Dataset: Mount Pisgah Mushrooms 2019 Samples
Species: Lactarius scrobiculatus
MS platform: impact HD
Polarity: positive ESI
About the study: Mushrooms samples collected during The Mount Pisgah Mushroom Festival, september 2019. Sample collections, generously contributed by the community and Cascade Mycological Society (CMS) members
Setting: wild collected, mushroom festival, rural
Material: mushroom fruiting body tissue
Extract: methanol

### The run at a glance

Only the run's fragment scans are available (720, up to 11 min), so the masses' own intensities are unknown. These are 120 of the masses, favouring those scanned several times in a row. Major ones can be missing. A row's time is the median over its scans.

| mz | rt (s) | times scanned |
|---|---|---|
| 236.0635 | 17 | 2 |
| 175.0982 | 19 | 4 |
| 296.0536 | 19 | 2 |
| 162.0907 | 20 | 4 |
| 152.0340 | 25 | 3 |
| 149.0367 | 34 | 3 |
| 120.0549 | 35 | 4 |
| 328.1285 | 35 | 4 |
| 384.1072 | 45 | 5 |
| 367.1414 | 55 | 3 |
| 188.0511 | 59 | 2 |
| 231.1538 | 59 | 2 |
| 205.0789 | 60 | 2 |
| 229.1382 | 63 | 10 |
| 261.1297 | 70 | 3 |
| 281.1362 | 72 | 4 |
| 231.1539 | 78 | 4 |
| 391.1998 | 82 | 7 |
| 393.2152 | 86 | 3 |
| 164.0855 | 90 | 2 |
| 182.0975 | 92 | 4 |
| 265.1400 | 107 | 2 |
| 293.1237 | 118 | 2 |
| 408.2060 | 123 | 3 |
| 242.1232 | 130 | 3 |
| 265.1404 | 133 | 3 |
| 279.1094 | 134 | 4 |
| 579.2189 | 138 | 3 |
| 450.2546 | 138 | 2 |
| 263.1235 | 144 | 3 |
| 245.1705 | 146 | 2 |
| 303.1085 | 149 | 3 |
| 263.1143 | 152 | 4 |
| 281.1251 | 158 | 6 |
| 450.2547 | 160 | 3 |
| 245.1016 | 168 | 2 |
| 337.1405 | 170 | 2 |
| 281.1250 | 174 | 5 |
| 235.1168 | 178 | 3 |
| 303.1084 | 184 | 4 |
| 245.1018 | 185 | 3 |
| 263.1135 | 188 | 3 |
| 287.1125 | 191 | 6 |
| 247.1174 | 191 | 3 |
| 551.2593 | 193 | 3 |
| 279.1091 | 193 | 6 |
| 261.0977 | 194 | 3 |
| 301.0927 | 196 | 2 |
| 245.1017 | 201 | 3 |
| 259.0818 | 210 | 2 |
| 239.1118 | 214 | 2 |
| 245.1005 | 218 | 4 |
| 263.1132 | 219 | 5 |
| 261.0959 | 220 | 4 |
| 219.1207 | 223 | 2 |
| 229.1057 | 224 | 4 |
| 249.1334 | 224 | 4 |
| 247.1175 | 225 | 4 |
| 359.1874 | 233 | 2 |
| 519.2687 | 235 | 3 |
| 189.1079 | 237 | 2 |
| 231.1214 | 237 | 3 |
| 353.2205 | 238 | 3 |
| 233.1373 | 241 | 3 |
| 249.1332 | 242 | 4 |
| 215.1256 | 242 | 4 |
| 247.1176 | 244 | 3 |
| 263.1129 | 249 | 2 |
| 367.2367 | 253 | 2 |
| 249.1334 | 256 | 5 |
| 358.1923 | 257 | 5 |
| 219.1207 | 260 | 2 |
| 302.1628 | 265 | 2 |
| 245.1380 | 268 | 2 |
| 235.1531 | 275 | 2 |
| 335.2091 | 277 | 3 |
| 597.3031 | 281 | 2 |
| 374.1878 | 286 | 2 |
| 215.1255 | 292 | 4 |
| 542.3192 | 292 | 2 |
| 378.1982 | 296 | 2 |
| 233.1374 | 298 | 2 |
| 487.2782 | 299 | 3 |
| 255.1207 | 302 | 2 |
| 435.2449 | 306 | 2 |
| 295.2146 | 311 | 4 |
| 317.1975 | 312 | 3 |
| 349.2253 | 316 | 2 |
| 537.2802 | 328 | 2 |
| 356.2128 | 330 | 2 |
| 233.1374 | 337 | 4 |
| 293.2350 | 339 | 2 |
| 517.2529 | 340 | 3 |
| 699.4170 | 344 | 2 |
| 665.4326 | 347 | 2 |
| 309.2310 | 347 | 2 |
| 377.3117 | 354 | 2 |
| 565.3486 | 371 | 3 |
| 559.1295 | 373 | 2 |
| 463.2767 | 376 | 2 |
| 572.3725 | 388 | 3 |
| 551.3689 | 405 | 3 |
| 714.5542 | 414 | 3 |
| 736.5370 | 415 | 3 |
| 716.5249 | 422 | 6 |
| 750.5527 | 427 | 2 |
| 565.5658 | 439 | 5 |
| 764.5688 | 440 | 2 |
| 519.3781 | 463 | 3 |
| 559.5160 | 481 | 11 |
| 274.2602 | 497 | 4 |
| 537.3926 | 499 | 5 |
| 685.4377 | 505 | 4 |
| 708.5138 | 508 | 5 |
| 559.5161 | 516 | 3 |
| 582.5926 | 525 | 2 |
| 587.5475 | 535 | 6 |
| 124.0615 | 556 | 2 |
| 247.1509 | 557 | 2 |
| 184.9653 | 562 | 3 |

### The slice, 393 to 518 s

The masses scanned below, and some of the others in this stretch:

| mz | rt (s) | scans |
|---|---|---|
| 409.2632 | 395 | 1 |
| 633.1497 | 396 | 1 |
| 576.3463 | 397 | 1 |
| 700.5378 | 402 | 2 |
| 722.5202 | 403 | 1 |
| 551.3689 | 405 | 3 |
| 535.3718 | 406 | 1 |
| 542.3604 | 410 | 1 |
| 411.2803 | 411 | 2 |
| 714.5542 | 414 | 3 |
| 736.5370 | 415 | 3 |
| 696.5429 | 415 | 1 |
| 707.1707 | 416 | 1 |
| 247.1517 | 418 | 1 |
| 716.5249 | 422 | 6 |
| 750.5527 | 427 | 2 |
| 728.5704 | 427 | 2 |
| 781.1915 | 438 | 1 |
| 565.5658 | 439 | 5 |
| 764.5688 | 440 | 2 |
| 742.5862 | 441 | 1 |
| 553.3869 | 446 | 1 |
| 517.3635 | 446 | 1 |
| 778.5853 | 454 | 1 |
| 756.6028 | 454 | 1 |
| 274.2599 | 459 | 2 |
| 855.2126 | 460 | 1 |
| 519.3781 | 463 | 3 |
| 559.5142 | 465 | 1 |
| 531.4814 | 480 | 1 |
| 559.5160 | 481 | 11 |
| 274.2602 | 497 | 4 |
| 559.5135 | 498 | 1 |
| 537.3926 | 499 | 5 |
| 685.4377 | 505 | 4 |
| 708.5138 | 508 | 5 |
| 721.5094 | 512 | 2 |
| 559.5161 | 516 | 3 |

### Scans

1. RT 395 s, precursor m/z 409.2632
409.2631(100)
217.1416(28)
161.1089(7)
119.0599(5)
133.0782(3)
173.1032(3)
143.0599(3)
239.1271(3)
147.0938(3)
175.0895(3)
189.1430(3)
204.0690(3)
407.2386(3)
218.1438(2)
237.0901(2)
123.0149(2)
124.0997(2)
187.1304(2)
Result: Small ions: 143.0599 C9H7N2+, 119.0599 C7H7N2+. Formula: undetermined. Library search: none.

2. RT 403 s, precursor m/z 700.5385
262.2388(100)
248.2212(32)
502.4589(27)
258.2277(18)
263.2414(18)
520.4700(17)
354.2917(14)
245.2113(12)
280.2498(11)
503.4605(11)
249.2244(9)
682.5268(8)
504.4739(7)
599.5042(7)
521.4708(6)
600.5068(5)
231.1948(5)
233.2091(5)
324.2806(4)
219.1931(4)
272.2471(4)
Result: Tentatively the lipid HexCer 33:2;O3 (C39H73NO9, [M+H]+). Confidence 0.53.
Peak assignments: 231.1948 C13H27O3+; 245.2113 C14H29O3+; 248.2212 C13H30NO3+; 262.2388 C14H32NO3+; 354.2917 C25H38O+•; 520.4700 C33H62NO3+ (C6H12O6 lost); 682.5268 C39H72NO8+ (H2O lost)

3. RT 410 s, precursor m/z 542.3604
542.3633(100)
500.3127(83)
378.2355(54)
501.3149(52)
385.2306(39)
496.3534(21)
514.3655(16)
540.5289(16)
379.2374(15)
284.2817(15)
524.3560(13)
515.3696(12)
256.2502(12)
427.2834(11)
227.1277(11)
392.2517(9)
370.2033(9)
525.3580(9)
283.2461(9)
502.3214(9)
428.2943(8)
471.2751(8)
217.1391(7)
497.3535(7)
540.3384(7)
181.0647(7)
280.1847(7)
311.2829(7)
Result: Precursor loses CO to 514.3655, C3H6 to 500.3127, CH2O2 to 496.3534. Formula: undetermined. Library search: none.

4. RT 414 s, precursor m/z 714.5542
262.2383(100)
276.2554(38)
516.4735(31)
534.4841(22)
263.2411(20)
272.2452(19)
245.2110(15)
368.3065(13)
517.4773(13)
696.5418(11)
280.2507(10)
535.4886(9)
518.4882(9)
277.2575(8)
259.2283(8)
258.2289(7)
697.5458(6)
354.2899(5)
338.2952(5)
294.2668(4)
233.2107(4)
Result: Tentatively the lipid HexCer 34:2;O3 (C40H75NO9, [M+H]+). Confidence 0.67.
Peak assignments: 233.2107 C13H29O3+; 245.2110 C14H29O3+; 262.2383 C14H32NO3+; 368.3065 C26H40O+•; 696.5418 C40H74NO8+ (H2O lost)

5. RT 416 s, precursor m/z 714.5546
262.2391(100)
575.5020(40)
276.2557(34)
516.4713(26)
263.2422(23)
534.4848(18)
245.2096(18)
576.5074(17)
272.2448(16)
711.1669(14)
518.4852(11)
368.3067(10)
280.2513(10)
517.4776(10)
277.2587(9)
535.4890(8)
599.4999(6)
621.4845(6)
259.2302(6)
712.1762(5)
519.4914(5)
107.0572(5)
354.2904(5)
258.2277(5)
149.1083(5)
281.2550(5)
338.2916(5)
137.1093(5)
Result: Tentatively the lipid HexCer 34:2;O3 (C40H75NO9, [M+H]+). Confidence 0.67.
Peak assignments: 262.2391 C14H32NO3+; 368.3067 C26H40O+•; 516.4713 C38H60+•; 518.4852 C38H62+•; 519.4914 C38H63+; 575.5020 C37H67O4+ (C3H9NO5 lost)

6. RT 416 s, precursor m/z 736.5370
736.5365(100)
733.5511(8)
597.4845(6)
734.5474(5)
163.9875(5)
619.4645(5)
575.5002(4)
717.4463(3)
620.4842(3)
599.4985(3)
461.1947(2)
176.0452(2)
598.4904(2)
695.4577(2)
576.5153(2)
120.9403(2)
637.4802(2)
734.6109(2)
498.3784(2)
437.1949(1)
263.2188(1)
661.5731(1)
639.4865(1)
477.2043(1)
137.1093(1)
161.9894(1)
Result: Appears at about the same time as scan 4, and the two masses fit one molecule, C40H75NO9, as [M+H]+ there and [M+Na]+ here. So this ion is probably C40H75NNaO9+.

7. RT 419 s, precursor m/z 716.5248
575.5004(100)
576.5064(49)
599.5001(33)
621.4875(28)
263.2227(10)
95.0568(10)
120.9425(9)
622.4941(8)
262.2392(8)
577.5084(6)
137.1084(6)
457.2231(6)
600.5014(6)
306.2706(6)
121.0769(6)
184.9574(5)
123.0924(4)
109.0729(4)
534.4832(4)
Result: Level 3: PE 34:2 | C39H74NO8P | [M+H]+.
Peak assignments: 263.2227 C14H31O4+; 575.5004 C37H67O4+ (C2H8NO4P lost); 621.4875 C34H70O7P+ (C5H5NO lost); 622.4941 C37H69NO4P+ (C2H6O4 lost)

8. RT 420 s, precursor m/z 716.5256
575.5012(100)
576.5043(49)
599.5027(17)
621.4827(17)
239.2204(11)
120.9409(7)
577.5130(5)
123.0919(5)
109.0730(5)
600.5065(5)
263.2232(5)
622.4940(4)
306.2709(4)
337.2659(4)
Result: Lipid: PE 34:2 (C39H74NO8P, [M+H]+).
Peak assignments: 575.5012 C37H67O4+ (C2H8NO4P lost); 621.4827 C34H70O7P+ (C5H5NO lost); 622.4940 C37H69NO4P+ (C2H6O4 lost)

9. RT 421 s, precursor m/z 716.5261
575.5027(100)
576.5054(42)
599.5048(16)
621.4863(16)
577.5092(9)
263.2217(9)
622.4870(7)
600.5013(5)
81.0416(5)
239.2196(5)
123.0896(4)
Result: PE 34:2, C39H74NO8P, [M+H]+; phosphatidylethanolamine by its class-specific fragments.
Peak assignments: 263.2217 C14H31O4+; 575.5027 C37H67O4+ (C2H8NO4P lost); 600.5013 C38H66NO4+; 621.4863 C34H70O7P+ (C5H5NO lost)

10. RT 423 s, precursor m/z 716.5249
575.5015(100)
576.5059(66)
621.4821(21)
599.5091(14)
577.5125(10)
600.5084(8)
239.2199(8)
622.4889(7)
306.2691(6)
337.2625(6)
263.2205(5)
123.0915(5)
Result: Fragments are those of a phosphatidylethanolamine. Mass fits PE 34:2, C39H74NO8P, as [M+H]+.
Peak assignments: 263.2205 C14H31O4+; 575.5015 C37H67O4+ (C2H8NO4P lost); 600.5084 C35H71NO4P+ (C4H4O4 lost); 621.4821 C34H70O7P+ (C5H5NO lost)

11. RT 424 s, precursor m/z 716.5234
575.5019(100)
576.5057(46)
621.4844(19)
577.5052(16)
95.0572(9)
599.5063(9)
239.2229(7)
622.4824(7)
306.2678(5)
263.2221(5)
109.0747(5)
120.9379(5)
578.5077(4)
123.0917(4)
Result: Lipid: PE 34:2 (C39H74NO8P, [M+H]+).
Peak assignments: 263.2221 C14H31O4+; 575.5019 C37H67O4+ (C2H8NO4P lost); 621.4844 C34H70O7P+ (C5H5NO lost); 622.4824 C33H69NO7P+ (C6H6O lost)

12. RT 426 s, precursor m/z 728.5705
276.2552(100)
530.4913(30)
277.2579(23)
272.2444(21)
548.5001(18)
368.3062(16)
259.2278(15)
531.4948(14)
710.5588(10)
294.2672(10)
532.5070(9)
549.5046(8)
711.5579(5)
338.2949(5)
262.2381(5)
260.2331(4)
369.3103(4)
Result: Tentative composition C41H78NO9+. A better scan would help confirm this.

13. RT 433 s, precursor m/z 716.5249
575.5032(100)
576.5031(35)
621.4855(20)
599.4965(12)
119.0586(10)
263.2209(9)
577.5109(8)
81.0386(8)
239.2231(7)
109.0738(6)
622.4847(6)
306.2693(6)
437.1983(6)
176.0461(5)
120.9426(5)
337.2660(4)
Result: phosphatidylethanolamine; PE 34:2; C39H74NO8P; [M+H]+.
Peak assignments: 176.0461 C6H11NO3P+; 263.2209 C14H31O4+; 575.5032 C37H67O4+ (C2H8NO4P lost); 621.4855 C34H70O7P+ (C5H5NO lost)

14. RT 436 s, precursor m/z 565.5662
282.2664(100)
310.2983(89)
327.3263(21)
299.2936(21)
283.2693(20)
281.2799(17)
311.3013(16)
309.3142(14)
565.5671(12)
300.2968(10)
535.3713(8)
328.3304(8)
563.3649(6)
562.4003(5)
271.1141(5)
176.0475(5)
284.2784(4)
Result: Candidate ion formulas, none certain: C36H73N2O2+, score 0.16. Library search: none.

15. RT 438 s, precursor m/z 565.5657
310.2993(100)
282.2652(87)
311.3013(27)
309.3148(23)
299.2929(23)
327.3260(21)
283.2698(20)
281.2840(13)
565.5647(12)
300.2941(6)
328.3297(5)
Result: Candidate ion formulas, none certain: C36H73N2O2+, score 0.19. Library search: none.

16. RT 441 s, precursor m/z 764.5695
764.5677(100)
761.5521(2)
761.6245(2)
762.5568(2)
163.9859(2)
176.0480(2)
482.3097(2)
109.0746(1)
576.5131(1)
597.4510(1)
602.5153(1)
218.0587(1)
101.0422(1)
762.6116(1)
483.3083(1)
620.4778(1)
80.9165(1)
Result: Tentative composition C42H79NNaO9+. This ion alone may not settle the call.

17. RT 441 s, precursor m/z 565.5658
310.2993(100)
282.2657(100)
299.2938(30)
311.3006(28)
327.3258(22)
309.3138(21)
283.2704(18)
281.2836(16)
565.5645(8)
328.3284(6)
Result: Candidate ion formulas, none certain: C36H73N2O2+, score 0.46. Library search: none.

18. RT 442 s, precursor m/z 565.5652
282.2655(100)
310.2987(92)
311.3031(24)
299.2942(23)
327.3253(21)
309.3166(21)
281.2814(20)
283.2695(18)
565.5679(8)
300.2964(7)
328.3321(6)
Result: Candidate ion formulas, none certain: C36H73N2O2+, score 0.14. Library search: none.

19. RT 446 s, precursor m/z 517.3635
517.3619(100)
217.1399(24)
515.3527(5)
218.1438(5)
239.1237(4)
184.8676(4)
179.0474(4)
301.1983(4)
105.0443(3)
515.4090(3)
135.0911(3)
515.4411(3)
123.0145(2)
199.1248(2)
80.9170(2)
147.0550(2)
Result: Small ions: 135.0911 C8H11N2+, 105.0443 C6H5N2+. Formula: undetermined. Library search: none.

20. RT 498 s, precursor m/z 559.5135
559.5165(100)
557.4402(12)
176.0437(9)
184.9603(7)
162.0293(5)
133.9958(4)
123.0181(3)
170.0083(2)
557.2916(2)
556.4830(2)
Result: Small ions: 170.0083 C6H4NO5+, 123.0181 C5H3N2O2+. Formula: undetermined. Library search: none.

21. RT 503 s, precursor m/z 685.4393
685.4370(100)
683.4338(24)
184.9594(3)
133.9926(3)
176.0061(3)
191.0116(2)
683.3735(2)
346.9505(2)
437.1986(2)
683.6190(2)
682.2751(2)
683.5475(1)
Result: Tentative composition C42H63NaO4P+. This ion alone may not settle the call.

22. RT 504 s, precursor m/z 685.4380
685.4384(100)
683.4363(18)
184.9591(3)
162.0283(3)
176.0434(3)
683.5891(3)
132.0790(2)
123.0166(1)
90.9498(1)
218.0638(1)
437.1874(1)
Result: Tentative composition C42H63NaO4P+. This ion alone may not settle the call.

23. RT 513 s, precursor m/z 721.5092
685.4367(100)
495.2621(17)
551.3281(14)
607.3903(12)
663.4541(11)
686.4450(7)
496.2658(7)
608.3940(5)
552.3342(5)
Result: Tentative composition C44H70N2O4P+. This ion alone may not settle the call. Much of the strong signal is not assigned to this ion.

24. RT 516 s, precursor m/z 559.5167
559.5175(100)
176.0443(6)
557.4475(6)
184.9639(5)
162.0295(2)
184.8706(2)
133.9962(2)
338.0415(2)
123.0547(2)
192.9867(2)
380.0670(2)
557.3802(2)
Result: Likely inorganic or metal-containing ion. A better scan would help confirm this. Confidence 0.78.

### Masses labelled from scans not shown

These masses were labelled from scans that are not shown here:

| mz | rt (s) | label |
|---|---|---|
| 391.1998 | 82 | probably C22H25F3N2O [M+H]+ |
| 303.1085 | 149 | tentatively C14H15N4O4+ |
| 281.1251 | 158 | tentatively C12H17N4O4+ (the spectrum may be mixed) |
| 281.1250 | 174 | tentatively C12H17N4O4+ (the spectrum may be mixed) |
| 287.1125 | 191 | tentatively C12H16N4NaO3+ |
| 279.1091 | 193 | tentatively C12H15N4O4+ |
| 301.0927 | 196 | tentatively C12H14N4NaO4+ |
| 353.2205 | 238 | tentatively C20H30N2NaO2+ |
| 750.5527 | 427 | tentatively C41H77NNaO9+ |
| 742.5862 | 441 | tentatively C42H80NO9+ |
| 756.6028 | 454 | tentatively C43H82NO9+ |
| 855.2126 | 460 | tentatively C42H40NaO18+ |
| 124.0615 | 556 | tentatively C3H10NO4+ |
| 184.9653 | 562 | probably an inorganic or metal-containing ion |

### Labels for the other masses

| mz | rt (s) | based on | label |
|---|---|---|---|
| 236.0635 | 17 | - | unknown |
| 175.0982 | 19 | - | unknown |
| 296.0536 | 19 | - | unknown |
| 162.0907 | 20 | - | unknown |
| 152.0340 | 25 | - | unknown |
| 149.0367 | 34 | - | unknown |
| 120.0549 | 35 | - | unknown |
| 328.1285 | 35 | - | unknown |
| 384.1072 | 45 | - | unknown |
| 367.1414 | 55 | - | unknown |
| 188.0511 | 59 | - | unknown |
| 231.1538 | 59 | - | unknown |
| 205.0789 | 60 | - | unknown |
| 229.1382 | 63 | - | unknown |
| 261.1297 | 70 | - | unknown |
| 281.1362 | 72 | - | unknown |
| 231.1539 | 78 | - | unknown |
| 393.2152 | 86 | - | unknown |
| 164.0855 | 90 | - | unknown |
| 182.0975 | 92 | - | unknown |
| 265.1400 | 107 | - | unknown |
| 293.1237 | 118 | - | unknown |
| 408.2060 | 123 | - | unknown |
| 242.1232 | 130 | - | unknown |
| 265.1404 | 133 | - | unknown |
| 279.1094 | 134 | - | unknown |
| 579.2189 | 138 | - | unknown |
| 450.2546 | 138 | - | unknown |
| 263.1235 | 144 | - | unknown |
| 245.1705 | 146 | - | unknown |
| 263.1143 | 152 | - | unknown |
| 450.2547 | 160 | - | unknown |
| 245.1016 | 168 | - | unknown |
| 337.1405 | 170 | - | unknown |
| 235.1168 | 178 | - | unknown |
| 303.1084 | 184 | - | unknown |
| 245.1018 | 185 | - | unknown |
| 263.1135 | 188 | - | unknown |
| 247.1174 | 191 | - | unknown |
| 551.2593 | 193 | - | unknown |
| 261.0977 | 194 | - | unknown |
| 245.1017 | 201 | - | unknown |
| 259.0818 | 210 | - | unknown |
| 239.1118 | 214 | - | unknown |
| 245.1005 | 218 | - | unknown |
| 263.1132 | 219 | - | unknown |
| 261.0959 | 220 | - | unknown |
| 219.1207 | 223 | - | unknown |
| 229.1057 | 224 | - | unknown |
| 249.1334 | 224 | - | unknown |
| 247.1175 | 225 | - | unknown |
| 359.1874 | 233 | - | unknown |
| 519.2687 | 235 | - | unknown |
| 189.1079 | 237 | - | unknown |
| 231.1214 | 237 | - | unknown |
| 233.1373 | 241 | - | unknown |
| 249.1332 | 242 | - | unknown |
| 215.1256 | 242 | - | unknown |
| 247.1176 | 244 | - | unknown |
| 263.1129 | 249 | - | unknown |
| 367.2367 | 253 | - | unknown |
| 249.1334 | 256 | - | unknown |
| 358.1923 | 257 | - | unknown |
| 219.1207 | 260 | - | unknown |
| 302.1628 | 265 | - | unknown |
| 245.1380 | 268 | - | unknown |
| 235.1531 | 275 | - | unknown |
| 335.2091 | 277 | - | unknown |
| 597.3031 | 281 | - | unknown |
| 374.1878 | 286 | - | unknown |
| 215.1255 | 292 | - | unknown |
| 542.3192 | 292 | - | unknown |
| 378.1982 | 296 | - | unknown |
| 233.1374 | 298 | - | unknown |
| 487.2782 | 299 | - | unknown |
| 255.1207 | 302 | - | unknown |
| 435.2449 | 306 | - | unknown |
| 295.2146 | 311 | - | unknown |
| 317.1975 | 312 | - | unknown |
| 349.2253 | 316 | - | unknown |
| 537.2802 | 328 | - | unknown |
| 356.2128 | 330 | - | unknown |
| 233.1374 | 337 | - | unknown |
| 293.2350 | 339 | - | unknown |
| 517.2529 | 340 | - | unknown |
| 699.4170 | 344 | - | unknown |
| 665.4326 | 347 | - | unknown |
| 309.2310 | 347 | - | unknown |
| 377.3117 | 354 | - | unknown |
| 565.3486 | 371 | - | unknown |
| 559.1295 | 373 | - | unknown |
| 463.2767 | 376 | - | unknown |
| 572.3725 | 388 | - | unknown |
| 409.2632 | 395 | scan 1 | unknown |
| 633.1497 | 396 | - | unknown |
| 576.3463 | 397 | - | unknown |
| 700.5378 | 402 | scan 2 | tentatively HexCer 33:2;O3, C39H73NO9 [M+H]+ |
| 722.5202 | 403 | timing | probably [M+Na]+ of the molecule that gives 700.5378 (tentatively HexCer 33:2;O3) |
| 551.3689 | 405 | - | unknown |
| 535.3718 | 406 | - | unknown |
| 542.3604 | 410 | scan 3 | unknown |
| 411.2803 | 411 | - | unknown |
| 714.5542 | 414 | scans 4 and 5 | tentatively HexCer 34:2;O3, C40H75NO9 [M+H]+ |
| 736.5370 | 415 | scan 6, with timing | probably [M+Na]+ of the molecule that gives 714.5542 (tentatively HexCer 34:2;O3) |
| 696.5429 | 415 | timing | probably [M+H-H2O]+ of the molecule that gives 714.5542 (tentatively HexCer 34:2;O3) |
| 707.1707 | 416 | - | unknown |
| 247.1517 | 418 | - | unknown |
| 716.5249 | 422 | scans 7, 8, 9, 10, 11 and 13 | PE 34:2, C39H74NO8P [M+H]+ |
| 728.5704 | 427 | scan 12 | tentatively C41H78NO9+ |
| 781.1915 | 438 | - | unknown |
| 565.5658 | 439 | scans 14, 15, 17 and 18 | unknown |
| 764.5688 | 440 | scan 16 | tentatively C42H79NNaO9+ |
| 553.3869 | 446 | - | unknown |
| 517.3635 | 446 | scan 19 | unknown |
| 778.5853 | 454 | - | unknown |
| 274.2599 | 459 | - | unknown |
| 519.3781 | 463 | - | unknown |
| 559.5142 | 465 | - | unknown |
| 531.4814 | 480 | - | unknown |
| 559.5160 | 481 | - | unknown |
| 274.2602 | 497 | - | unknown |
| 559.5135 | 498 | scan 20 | unknown |
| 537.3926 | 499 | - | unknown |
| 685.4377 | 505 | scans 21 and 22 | tentatively C42H63NaO4P+ |
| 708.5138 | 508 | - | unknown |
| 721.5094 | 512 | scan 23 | tentatively C44H70N2O4P+ (the spectrum may be mixed) |
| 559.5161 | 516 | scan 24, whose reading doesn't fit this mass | unknown |
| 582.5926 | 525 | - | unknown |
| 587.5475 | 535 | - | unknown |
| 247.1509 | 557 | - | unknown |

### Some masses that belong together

- At 402 s, 2 masses probably come from one molecule, tentatively HexCer 33:2;O3 (C39H73NO9): 700.5378 [M+H]+ and 722.5202 [M+Na]+.
- At 414 s, 3 masses probably come from one molecule, tentatively HexCer 34:2;O3 (C40H75NO9): 714.5542 [M+H]+, 736.5370 [M+Na]+ and 696.5429 [M+H-H2O]+.